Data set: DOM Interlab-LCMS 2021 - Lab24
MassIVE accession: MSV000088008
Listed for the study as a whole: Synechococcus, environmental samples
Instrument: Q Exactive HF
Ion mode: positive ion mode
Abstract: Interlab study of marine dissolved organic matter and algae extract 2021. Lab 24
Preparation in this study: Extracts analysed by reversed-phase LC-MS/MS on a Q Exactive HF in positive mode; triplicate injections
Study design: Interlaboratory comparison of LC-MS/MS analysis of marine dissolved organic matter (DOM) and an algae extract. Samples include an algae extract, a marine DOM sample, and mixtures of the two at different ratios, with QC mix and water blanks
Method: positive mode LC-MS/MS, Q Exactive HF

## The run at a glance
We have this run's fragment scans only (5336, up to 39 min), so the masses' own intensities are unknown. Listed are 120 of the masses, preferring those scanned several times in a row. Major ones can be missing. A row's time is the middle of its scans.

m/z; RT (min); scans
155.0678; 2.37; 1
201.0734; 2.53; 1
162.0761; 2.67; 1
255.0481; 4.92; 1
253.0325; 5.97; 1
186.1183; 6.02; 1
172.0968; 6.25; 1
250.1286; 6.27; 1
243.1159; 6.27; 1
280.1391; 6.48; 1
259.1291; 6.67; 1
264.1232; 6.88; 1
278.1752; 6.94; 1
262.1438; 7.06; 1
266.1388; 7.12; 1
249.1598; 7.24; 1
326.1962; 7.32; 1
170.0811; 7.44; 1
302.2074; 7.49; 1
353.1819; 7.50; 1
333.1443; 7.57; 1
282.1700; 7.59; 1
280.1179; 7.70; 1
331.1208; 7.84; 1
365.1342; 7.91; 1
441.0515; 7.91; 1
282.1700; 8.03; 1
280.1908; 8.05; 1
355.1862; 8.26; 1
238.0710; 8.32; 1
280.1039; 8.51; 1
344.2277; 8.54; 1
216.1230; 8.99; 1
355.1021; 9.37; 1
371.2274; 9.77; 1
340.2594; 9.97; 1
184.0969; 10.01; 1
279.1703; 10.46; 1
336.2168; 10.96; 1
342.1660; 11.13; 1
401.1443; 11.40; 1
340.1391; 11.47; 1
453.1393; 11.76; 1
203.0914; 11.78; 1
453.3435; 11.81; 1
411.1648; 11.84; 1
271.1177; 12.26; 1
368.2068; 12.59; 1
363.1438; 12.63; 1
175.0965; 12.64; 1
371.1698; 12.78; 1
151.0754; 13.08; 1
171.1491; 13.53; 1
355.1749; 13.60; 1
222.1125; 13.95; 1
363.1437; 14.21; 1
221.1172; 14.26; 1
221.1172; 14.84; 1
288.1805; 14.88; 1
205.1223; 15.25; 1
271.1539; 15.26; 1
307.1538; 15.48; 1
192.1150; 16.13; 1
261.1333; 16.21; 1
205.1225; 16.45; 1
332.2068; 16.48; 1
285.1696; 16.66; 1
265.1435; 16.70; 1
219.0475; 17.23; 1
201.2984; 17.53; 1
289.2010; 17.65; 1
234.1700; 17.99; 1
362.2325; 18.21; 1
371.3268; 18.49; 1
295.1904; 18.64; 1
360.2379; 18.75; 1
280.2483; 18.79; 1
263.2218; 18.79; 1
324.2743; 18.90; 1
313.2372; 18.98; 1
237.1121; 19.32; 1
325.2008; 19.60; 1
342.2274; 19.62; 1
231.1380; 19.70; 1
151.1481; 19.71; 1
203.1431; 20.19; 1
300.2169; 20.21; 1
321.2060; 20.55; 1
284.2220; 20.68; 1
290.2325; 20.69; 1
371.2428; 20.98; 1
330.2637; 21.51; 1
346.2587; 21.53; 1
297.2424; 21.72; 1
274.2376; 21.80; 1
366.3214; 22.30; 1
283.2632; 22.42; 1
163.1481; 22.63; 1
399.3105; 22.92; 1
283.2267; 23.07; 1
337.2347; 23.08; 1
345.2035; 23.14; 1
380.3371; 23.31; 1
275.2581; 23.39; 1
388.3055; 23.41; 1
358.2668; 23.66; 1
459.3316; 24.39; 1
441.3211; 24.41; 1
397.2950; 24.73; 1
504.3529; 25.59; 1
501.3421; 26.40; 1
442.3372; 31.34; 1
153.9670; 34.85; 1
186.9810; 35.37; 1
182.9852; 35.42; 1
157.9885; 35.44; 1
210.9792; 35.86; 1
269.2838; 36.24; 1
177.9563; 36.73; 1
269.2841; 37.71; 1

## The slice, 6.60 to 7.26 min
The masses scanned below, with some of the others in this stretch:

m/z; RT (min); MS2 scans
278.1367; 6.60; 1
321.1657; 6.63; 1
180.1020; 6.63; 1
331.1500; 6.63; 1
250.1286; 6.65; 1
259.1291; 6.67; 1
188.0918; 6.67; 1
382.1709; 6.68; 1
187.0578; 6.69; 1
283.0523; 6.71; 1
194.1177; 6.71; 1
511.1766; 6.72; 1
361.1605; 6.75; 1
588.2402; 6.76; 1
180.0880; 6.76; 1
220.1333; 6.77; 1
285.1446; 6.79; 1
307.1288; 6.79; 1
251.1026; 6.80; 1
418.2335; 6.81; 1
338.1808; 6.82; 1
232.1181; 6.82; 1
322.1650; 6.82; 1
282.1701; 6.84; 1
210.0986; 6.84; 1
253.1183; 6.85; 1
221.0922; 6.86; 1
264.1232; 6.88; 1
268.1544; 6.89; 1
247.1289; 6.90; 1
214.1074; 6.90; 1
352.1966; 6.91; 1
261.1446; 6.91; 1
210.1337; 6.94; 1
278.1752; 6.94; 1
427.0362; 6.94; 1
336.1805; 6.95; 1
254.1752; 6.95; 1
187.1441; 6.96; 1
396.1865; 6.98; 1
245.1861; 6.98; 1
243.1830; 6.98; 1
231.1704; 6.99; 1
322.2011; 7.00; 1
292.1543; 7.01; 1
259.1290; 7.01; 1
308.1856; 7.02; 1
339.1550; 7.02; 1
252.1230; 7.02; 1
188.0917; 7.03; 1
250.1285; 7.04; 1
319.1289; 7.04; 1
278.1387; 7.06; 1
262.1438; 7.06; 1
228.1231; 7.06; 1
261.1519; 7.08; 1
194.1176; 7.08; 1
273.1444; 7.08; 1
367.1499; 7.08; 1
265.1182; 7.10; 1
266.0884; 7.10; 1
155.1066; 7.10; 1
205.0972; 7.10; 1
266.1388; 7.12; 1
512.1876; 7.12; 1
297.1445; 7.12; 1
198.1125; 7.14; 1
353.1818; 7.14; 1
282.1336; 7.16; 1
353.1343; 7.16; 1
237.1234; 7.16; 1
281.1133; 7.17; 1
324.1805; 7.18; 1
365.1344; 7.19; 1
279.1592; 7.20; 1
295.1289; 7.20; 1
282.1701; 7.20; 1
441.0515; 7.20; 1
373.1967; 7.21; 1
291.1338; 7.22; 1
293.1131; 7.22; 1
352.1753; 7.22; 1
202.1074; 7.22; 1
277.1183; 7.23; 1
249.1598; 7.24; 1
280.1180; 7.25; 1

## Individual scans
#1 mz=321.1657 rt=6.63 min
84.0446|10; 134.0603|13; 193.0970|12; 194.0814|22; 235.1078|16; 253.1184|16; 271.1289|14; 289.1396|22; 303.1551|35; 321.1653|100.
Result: C13H25N2O7+; most likely C13H24N2O7 as [M+H]+. No structure assigned. Confidence 0.94.
Fragment ions:
321.1653 precursor
303.1551 C13H23N2O6+ loss of H2O
289.1396 C12H21N2O6+ loss of CH4O
271.1289 C12H19N2O5+
253.1184 C12H17N2O4+
235.1078 C12H15N2O3+
194.0814 C10H12NO3+
193.0970 C10H13N2O2+
134.0603 C8H8NO+
84.0446 C4H6NO+

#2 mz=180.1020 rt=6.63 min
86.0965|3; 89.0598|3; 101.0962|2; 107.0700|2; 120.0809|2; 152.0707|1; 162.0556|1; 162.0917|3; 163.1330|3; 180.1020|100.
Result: Ion formula C10H14NO2+; adduct and structure open. Confidence 1.00.
Fragment ions:
180.1020 precursor
162.0917 C10H12NO+ loss of H2O
152.0707 C8H10NO2+ loss of C2H4
120.0809 C8H10N+ loss of C2H4O2

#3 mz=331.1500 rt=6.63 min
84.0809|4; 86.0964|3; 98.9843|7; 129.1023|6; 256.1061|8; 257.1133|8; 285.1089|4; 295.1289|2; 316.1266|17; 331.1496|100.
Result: C14H23N2O7+; most likely C14H22N2O7 as [M+H]+. No structure assigned. Confidence 0.96.
Fragment ions:
331.1496 precursor
316.1266 C13H20N2O7+•
295.1289 C14H19N2O5+ loss of 2 H2O
285.1089 C12H17N2O6+ loss of C2H6O
257.1133 C11H17N2O5+ loss of C3H6O2
256.1061 C11H16N2O5+•
129.1023 C6H13N2O+
86.0964 C5H12N+
84.0809 C5H10N+

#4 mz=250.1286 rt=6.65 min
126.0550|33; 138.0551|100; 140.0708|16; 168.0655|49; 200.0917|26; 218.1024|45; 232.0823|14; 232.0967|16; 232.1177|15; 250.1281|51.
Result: C10H20NO6+; most likely C10H19NO6 as [M+H]+. No structure assigned. Confidence 0.94. Likely class: Organooxygen compounds.
Fragment ions:
250.1281 precursor
232.1177 C10H18NO5+ loss of H2O
218.1024 C9H16NO5+ loss of CH4O
200.0917 C9H14NO4+
168.0655 C8H10NO3+
140.0708 C7H10NO2+
138.0551 C7H8NO2+
126.0550 C6H8NO2+

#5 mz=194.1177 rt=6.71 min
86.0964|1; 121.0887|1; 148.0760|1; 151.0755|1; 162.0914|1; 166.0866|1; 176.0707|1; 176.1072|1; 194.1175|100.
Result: Ion formula C11H16NO2+; adduct and structure open. Confidence 0.93.
Fragment ions:
194.1175 precursor
176.1072 C11H14NO+ loss of H2O
166.0866 C9H12NO2+ loss of C2H4
162.0914 C10H12NO+ loss of CH4O
151.0755 C9H11O2+ loss of C2H5N
148.0760 C9H10NO+ loss of C2H6O
121.0887 C8H11N+•
86.0964 C5H12N+

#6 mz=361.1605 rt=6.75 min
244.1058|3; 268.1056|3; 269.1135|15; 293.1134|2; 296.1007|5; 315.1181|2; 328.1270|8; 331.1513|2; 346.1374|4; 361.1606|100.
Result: C15H25N2O8+; most likely C15H24N2O8 as [M+H]+. No structure assigned. Confidence 0.96.
Fragment ions:
361.1606 precursor
346.1374 C14H22N2O8+•
328.1270 C14H20N2O7+•
315.1181 C13H19N2O7+ loss of C2H6O
296.1007 C13H16N2O6+•
293.1134 C14H17N2O5+
269.1135 C12H17N2O5+ loss of C3H8O3
268.1056 C12H16N2O5+•
244.1058 C10H16N2O5+•

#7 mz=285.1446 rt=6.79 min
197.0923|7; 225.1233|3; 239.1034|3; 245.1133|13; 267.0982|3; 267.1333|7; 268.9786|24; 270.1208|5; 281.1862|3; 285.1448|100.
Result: C13H21N2O5+; most likely C13H20N2O5 as [M+H]+. No structure assigned. Confidence 0.84.
Fragment ions:
285.1448 precursor
270.1208 C12H18N2O5+•
267.1333 C13H19N2O4+ loss of H2O
245.1133 C10H17N2O5+ loss of C3H4
239.1034 C11H15N2O4+ loss of C2H6O
225.1233 C11H17N2O3+ loss of C2H4O2
197.0923 C9H13N2O3+ loss of C4H8O2

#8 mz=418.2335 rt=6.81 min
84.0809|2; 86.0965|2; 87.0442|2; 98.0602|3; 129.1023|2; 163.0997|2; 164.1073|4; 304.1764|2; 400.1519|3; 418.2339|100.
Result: By mass alone: 164.1073 C10H14NO+, 129.1023 C6H13N2O+, 98.0602 C5H8NO+, 87.0442 C4H7O2+, 86.0965 C5H12N+, 84.0809 C5H10N+. Possible markers: 86.0965 (leucine or isoleucine immonium), 84.0809 (lysine or pipecolate immonium). No confident formula. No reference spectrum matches.

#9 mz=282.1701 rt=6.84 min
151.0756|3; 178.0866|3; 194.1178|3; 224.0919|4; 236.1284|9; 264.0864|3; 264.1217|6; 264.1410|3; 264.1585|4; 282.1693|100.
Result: C15H24NO4+; most likely C15H23NO4 as [M+H]+. No structure assigned. Confidence 0.87.
Fragment ions:
282.1693 precursor
236.1284 C13H18NO3+ loss of C2H6O
224.0919 C11H14NO4+ loss of C4H10
194.1178 C11H16NO2+ loss of C4H8O2
178.0866 C10H12NO2+
151.0756 C9H11O2+

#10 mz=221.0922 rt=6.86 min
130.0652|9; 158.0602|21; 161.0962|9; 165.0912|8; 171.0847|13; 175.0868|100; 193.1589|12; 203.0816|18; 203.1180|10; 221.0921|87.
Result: Ion formula C11H13N2O3+; adduct and structure open. Confidence 1.00.
Fragment ions:
221.0921 precursor
203.0816 C11H11N2O2+ loss of H2O
175.0868 C10H11N2O+ loss of CH2O2
165.0912 C10H13O2+ loss of CN2O
158.0602 C10H8NO+ loss of CH5NO2
130.0652 C9H8N+ loss of C2H5NO3

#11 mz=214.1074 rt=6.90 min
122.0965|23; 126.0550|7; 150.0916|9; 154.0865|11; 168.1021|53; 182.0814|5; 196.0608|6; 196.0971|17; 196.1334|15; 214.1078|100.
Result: Ion formula C10H16NO4+; adduct and structure open. Confidence 1.00.
Fragment ions:
214.1078 precursor
196.0971 C10H14NO3+ loss of H2O
182.0814 C9H12NO3+ loss of CH4O
168.1021 C9H14NO2+ loss of CH2O2
154.0865 C8H12NO2+ loss of C2H4O2
150.0916 C9H12NO+ loss of CH2O2 + H2O
126.0550 C6H8NO2+ loss of C4H8O2
122.0965 C8H12N+ loss of C2H4O4

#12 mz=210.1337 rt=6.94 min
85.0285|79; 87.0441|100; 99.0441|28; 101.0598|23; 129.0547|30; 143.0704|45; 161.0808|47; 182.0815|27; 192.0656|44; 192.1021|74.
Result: C8H20NO5+; most likely C8H16O5 as [M+NH4]+. No structure assigned. Confidence 0.95.
Fragment ions:
161.0808 C7H13O4+
143.0704 C7H11O3+
129.0547 C6H9O3+
101.0598 C5H9O2+
99.0441 C5H7O2+
87.0441 C4H7O2+
85.0285 C4H5O2+

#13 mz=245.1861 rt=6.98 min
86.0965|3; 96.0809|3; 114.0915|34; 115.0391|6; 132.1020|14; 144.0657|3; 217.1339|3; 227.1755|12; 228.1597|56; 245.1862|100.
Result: [M+H]+ of C12H24N2O3, probably N-(6-aminohexanoyl)-6-aminohexanoic acid, NCCCCCC(=O)NCCCCCC(=O)O. Confidence 0.71.
Fragment ions:
245.1862 precursor
228.1597 C12H22NO3+ loss of NH3
227.1755 C12H23N2O2+ loss of H2O
144.0657 C6H10NO3+
132.1020 C6H14NO2+ from *NCCCCCC(=O)O
115.0391 C5H7O3+
114.0915 C6H12NO+ from *C(=O)CCCCCN
96.0809 C6H10N+
86.0965 C5H12N+ from *CCCCCN
Chance of each structure for C12H24N2O3 [M+H]+:
N-(6-aminohexanoyl)-6-aminohexanoic acid, NCCCCCC(=O)NCCCCCC(=O)O (0.71)
other (0.29)

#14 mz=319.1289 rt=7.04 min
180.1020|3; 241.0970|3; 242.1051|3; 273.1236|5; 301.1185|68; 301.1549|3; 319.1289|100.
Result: Ion formula C16H19N2O5+; adduct and structure open. Confidence 1.00.
Fragment ions:
319.1289 precursor
301.1185 C16H17N2O4+ loss of H2O
273.1236 C15H17N2O3+ loss of CH2O2
241.0970 C14H13N2O2+ loss of C2H6O3
180.1020 C10H14NO2+

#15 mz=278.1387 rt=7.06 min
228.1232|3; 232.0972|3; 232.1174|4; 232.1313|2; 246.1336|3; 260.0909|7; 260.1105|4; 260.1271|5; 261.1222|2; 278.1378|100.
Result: C15H20NO4+; most likely C15H19NO4 as [M+H]+. No structure assigned.

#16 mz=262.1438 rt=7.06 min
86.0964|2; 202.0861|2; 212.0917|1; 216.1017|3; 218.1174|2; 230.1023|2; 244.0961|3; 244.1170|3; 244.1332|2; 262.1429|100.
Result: C15H20NO3+; most likely C15H19NO3 as [M+H]+. No structure assigned. Confidence 0.78.
Fragment ions:
262.1429 precursor
244.1332 C15H18NO2+ loss of H2O
218.1174 C13H16NO2+ loss of C2H4O
216.1017 C13H14NO2+ loss of C2H6O
202.0861 C12H12NO2+ loss of C3H8O
86.0964 C5H12N+

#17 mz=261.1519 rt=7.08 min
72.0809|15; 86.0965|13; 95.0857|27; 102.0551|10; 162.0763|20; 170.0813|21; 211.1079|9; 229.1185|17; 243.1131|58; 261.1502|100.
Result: By mass alone: 95.0857 C7H11+, 72.0809 C4H10N+. No confident formula. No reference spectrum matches.

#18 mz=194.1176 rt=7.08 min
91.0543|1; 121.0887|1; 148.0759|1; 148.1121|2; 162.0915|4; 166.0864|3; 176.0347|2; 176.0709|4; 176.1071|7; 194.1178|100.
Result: C11H16NO2+; most likely C11H15NO2 as [M+H]+. No structure assigned. Confidence 0.86.
Fragment ions:
194.1178 precursor
176.1071 C11H14NO+ loss of H2O
166.0864 C9H12NO2+ loss of C2H4
162.0915 C10H12NO+ loss of CH4O
148.1121 C10H14N+ loss of CH2O2
148.0759 C9H10NO+ loss of C2H6O
121.0887 C8H11N+•
91.0543 C7H7+

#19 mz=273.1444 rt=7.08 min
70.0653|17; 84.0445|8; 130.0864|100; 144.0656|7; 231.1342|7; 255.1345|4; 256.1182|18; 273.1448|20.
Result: C12H21N2O5+; most likely C12H20N2O5 as [M+H]+. No structure assigned. Confidence 0.96.
Fragment ions:
273.1448 precursor
256.1182 C12H18NO5+ loss of NH3
255.1345 C12H19N2O4+ loss of H2O
231.1342 C10H19N2O4+ loss of C2H2O
144.0656 C6H10NO3+
130.0864 C6H12NO2+
84.0445 C4H6NO+
70.0653 C4H8N+
Chance of each structure for C12H20N2O5 [M+H]+:
COC(=O)C(N)CCC(=O)N1CCCC1C(=O)OC (in silico) (0.17)
other (0.83)

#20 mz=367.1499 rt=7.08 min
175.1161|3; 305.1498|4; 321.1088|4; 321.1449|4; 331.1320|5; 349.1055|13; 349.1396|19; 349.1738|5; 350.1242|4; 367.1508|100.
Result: Ion formula probably C17H23N2O7+. Confidence 0.87.
Fragment ions:
367.1508 precursor
350.1242 C17H20NO7+ loss of NH3
349.1396 C17H21N2O6+ loss of H2O
321.1449 C16H21N2O5+ loss of CH2O2
321.1088 C15H17N2O6+ loss of C2H6O
305.1498 C16H21N2O4+ loss of CH2O3

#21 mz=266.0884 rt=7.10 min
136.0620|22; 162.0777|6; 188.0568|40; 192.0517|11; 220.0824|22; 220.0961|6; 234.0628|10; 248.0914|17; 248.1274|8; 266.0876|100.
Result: C10H12N5O4+; most likely C10H11N5O4 as [M+H]+. No structure assigned. Confidence 0.94.
Fragment ions:
266.0876 precursor
234.0628 C9H8N5O3+ loss of CH4O
220.0824 C9H10N5O2+ loss of CH2O2
192.0517 C7H6N5O2+ loss of C3H6O2
188.0568 C8H6N5O+ loss of C2H6O3
162.0777 C7H8N5+
136.0620 C5H6N5+
Chance of each structure for C10H11N5O4 [M+H]+:
COC(=O)CC(Nc1ncnc2nc[nH]c12)C(=O)O (in silico) (0.10)
2-(7H-purin-6-ylamino)pentanedioic acid, O=C(O)CCC(Nc1ncnc2nc[nH]c12)C(=O)O (0.04)
other (0.86)

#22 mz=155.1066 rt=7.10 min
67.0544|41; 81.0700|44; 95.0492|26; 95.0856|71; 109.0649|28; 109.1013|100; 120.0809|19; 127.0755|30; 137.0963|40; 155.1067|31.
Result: Neutral losses: H2O to 137.0963, C2H4 to 127.0755, CH2O2 to 109.1013, C2H4O2 to 95.0856. By mass alone: 137.0963 C9H13O+, 127.0755 C7H11O2+, 109.1013 C8H13+, 109.0649 C7H9O+, 95.0856 C7H11+, 95.0492 C6H7O+, 81.0700 C6H9+, 67.0544 C5H7+. No confident formula. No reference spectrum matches.

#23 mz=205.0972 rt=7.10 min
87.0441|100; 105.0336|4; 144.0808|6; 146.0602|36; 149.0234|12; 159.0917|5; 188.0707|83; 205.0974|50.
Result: Ion formula C11H13N2O2+; adduct and structure open. May be an in-source fragment. Confidence 1.00.
Fragment ions:
205.0974 precursor
188.0707 C11H10NO2+ loss of NH3
159.0917 C10H11N2+ loss of CH2O2
146.0602 C9H8NO+ loss of C2H5NO
144.0808 C10H10N+ loss of CH3NO2
105.0336 C7H5O+
87.0441 C4H7O2+

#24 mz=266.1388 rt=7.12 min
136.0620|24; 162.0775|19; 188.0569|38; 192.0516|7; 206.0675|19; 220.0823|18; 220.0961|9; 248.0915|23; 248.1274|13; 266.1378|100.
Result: Ion formula probably C14H20NO4+. The call may need more than this one scan.

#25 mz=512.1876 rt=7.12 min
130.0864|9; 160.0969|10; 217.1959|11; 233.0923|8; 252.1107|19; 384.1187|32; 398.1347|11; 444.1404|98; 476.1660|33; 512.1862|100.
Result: Likely calcium adduct ion: CaC18H36N2O12+. Confidence 0.55.

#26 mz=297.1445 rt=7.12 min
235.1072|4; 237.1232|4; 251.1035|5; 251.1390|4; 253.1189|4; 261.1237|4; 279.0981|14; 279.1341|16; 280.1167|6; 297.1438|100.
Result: Ion formula probably C14H21N2O5+. Another ion of the same compound would help confirm this. Confidence 0.83.
Fragment ions:
297.1438 precursor
279.1341 C14H19N2O4+ loss of H2O
261.1237 C14H17N2O3+ loss of 2 H2O
253.1189 C12H17N2O4+ loss of C2H4O
251.1390 C13H19N2O3+ loss of CH2O2
251.1035 C12H15N2O4+ loss of C2H6O
237.1232 C12H17N2O3+ loss of C2H4O2
235.1072 C12H15N2O3+ loss of C2H6O2

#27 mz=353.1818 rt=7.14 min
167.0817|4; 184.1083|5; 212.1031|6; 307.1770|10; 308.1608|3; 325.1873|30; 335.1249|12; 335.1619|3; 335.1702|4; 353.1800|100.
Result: Neutral losses: CO to 325.1873, CH3NO to 308.1608, CH2O2 to 307.1770. By mass alone: 167.0817 C8H11N2O2+. No confident formula. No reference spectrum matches.

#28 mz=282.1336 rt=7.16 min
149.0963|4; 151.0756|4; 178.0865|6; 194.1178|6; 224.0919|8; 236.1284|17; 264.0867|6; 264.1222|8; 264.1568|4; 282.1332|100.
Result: C14H20NO5+; most likely C14H19NO5 as [M+H]+. No structure assigned. Confidence 0.91.
Fragment ions:
282.1332 precursor
236.1284 C13H18NO3+ loss of CH2O2
224.0919 C11H14NO4+ loss of C3H6O
194.1178 C11H16NO2+ loss of C3H4O3
178.0865 C10H12NO2+
151.0756 C9H11O2+
149.0963 C10H13O+

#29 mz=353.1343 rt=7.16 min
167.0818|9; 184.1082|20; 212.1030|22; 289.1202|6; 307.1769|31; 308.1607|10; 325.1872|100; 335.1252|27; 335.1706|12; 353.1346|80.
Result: Ion formula probably C16H21N2O7+. Another ion of the same compound would help confirm this.

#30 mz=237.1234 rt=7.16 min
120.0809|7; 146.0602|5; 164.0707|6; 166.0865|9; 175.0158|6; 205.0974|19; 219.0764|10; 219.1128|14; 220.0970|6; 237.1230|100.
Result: Ion formula C12H17N2O3+; adduct and structure open. Confidence 1.00.
Fragment ions:
237.1230 precursor
220.0970 C12H14NO3+ loss of NH3
219.1128 C12H15N2O2+ loss of H2O
205.0974 C11H13N2O2+ loss of CH4O
166.0865 C9H12NO2+ loss of C3H5NO
164.0707 C9H10NO2+ loss of C3H7NO
146.0602 C9H8NO+ loss of C3H9NO2
120.0809 C8H10N+

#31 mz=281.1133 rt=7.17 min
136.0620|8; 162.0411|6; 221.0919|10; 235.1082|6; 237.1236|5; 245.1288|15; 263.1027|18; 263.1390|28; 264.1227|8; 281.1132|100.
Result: Ion formula probably C13H17N2O5+. The call may need more than this one scan.

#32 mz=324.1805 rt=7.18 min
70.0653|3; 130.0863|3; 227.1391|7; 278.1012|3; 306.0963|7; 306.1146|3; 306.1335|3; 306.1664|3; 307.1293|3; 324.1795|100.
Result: By mass alone: 130.0863 C6H12NO2+, 70.0653 C4H8N+. Possible markers: 70.0653 (proline immonium). No confident formula. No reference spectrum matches.

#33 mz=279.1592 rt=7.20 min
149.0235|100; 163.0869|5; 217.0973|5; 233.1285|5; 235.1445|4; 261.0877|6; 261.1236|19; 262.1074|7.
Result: [M+H]+ of C16H22O4; a weak lead is Dibutyl phthalate, CCCCOC(=O)c1ccccc1C(=O)OCCCC or something close to it. Confidence 0.52.
Fragment ions:
149.0235 C8H5O3+
Chance of each structure for C16H22O4 [M+H]+:
Dibutyl phthalate, CCCCOC(=O)c1ccccc1C(=O)OCCCC (0.24)
Octyl hydrogen phthalate, CCCCCCCCOC(=O)c1ccccc1C(=O)O (0.07)
Butyl isobutyl phthalate, CCCCOC(=O)c1ccccc1C(=O)OCC(C)C (0.05)
Diisobutyl phthalate, CC(C)COC(=O)c1ccccc1C(=O)OCC(C)C (0.04)
other (0.60)

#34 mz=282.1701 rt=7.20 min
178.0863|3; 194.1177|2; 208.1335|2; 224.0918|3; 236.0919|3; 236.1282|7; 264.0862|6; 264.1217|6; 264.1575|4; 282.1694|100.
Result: Ion formula probably C15H24NO4+.

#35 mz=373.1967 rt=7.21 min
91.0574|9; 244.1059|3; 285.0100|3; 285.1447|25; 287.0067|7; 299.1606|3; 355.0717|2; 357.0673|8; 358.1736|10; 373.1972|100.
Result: Ion formula probably C17H29N2O7+. Another ion of the same compound would help confirm this. Confidence 0.52.
Fragment ions:
373.1972 precursor
358.1736 C16H26N2O7+•
299.1606 C14H23N2O5+ loss of C3H6O2
285.1447 C13H21N2O5+ loss of C4H8O2
244.1059 C10H16N2O5+•

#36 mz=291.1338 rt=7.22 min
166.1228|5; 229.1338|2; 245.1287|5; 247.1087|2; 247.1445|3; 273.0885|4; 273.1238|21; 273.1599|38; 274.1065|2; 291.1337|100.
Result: Ion formula C15H19N2O4+; adduct and structure open.

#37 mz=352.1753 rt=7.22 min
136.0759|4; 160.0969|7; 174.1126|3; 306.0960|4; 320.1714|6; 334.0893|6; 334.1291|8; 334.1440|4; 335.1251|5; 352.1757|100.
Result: Ion formula probably C18H26NO6+. The call may need more than this one scan. Confidence 0.62.
Fragment ions:
352.1757 precursor
174.1126 C8H16NO3+
160.0969 C7H14NO3+

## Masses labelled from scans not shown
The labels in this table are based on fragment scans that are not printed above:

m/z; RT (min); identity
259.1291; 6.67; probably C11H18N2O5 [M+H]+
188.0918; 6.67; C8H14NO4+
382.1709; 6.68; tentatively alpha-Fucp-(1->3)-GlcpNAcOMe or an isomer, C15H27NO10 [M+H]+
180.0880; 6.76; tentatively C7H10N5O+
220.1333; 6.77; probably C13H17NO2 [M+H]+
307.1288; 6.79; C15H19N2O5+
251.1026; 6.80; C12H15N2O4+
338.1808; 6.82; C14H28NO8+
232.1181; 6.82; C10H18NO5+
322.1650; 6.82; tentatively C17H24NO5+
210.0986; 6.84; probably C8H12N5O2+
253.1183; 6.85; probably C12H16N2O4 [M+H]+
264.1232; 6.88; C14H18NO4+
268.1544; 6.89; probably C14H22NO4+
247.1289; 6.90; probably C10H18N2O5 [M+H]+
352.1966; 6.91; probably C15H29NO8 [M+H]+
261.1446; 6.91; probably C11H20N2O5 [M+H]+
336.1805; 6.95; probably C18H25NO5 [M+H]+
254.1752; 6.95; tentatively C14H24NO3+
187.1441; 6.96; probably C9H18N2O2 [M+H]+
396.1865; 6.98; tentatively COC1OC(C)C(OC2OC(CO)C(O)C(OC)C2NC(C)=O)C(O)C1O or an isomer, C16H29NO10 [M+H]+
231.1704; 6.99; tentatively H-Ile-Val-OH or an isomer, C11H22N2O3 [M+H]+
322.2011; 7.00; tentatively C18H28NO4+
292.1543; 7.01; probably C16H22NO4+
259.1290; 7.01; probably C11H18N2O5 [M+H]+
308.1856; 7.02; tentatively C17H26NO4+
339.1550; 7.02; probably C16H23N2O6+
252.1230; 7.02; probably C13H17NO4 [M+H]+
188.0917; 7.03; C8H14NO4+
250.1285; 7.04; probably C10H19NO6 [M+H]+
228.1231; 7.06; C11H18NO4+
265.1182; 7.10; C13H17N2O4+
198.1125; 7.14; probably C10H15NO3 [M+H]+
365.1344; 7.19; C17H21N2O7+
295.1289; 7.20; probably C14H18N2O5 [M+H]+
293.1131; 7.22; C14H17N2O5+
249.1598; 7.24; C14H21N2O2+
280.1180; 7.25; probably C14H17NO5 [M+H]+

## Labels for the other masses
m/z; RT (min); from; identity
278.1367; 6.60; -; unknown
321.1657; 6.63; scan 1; probably C13H24N2O7 [M+H]+
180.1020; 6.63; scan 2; C10H14NO2+
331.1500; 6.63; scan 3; probably C14H22N2O7 [M+H]+
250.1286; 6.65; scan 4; probably C10H19NO6 [M+H]+
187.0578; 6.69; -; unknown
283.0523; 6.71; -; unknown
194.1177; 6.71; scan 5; C11H16NO2+
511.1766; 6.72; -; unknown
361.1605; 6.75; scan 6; probably C15H24N2O8 [M+H]+
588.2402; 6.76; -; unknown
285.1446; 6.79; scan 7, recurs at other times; probably C13H20N2O5 [M+H]+ (perhaps background, or a peak's tail)
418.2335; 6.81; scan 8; unknown
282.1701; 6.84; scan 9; probably C15H23NO4 [M+H]+
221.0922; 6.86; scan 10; C11H13N2O3+
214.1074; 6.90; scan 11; C10H16NO4+
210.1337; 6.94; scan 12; probably C8H16O5 [M+NH4]+
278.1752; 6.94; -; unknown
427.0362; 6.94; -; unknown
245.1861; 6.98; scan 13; likely N-(6-aminohexanoyl)-6-aminohexanoic acid, C12H24N2O3 [M+H]+, usually a lab contaminant
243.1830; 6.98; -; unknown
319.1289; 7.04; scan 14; C16H19N2O5+
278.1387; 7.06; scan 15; probably C15H19NO4 [M+H]+
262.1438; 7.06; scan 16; probably C15H19NO3 [M+H]+
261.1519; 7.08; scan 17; unknown
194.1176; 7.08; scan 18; probably C11H15NO2 [M+H]+
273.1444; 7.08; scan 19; probably C12H20N2O5 [M+H]+
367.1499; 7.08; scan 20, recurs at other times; tentatively C17H23N2O7+ (perhaps background, or a peak's tail)
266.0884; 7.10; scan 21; probably C10H11N5O4 [M+H]+
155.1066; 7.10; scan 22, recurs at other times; unknown (perhaps background, or a peak's tail)
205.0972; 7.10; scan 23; C11H13N2O2+
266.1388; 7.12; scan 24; tentatively C14H20NO4+
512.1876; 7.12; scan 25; probably a calcium adduct ion
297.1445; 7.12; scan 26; tentatively C14H21N2O5+
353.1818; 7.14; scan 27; unknown
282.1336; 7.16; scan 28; probably C14H19NO5 [M+H]+
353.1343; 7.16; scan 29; tentatively C16H21N2O7+
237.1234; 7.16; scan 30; C12H17N2O3+
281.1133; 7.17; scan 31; tentatively C13H17N2O5+
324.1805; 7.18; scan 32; unknown
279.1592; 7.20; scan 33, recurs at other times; tentatively Dibutyl phthalate or an isomer, C16H22O4 [M+H]+, usually a lab contaminant (perhaps background, or a peak's tail)
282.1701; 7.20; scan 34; tentatively C15H24NO4+
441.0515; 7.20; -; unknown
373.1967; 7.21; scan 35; tentatively C17H29N2O7+
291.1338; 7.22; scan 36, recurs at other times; probably C15H19N2O4+ (perhaps background, or a peak's tail)
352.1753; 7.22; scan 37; tentatively C18H26NO6+
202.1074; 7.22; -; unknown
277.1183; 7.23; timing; probably [M+H-H2O]+ of the molecule that gives 295.1289 (C14H18N2O5)

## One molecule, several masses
- At 7.20 min, 2 masses probably come from one molecule, C14H18N2O5: 295.1289 [M+H]+ and 277.1183 [M+H-H2O]+.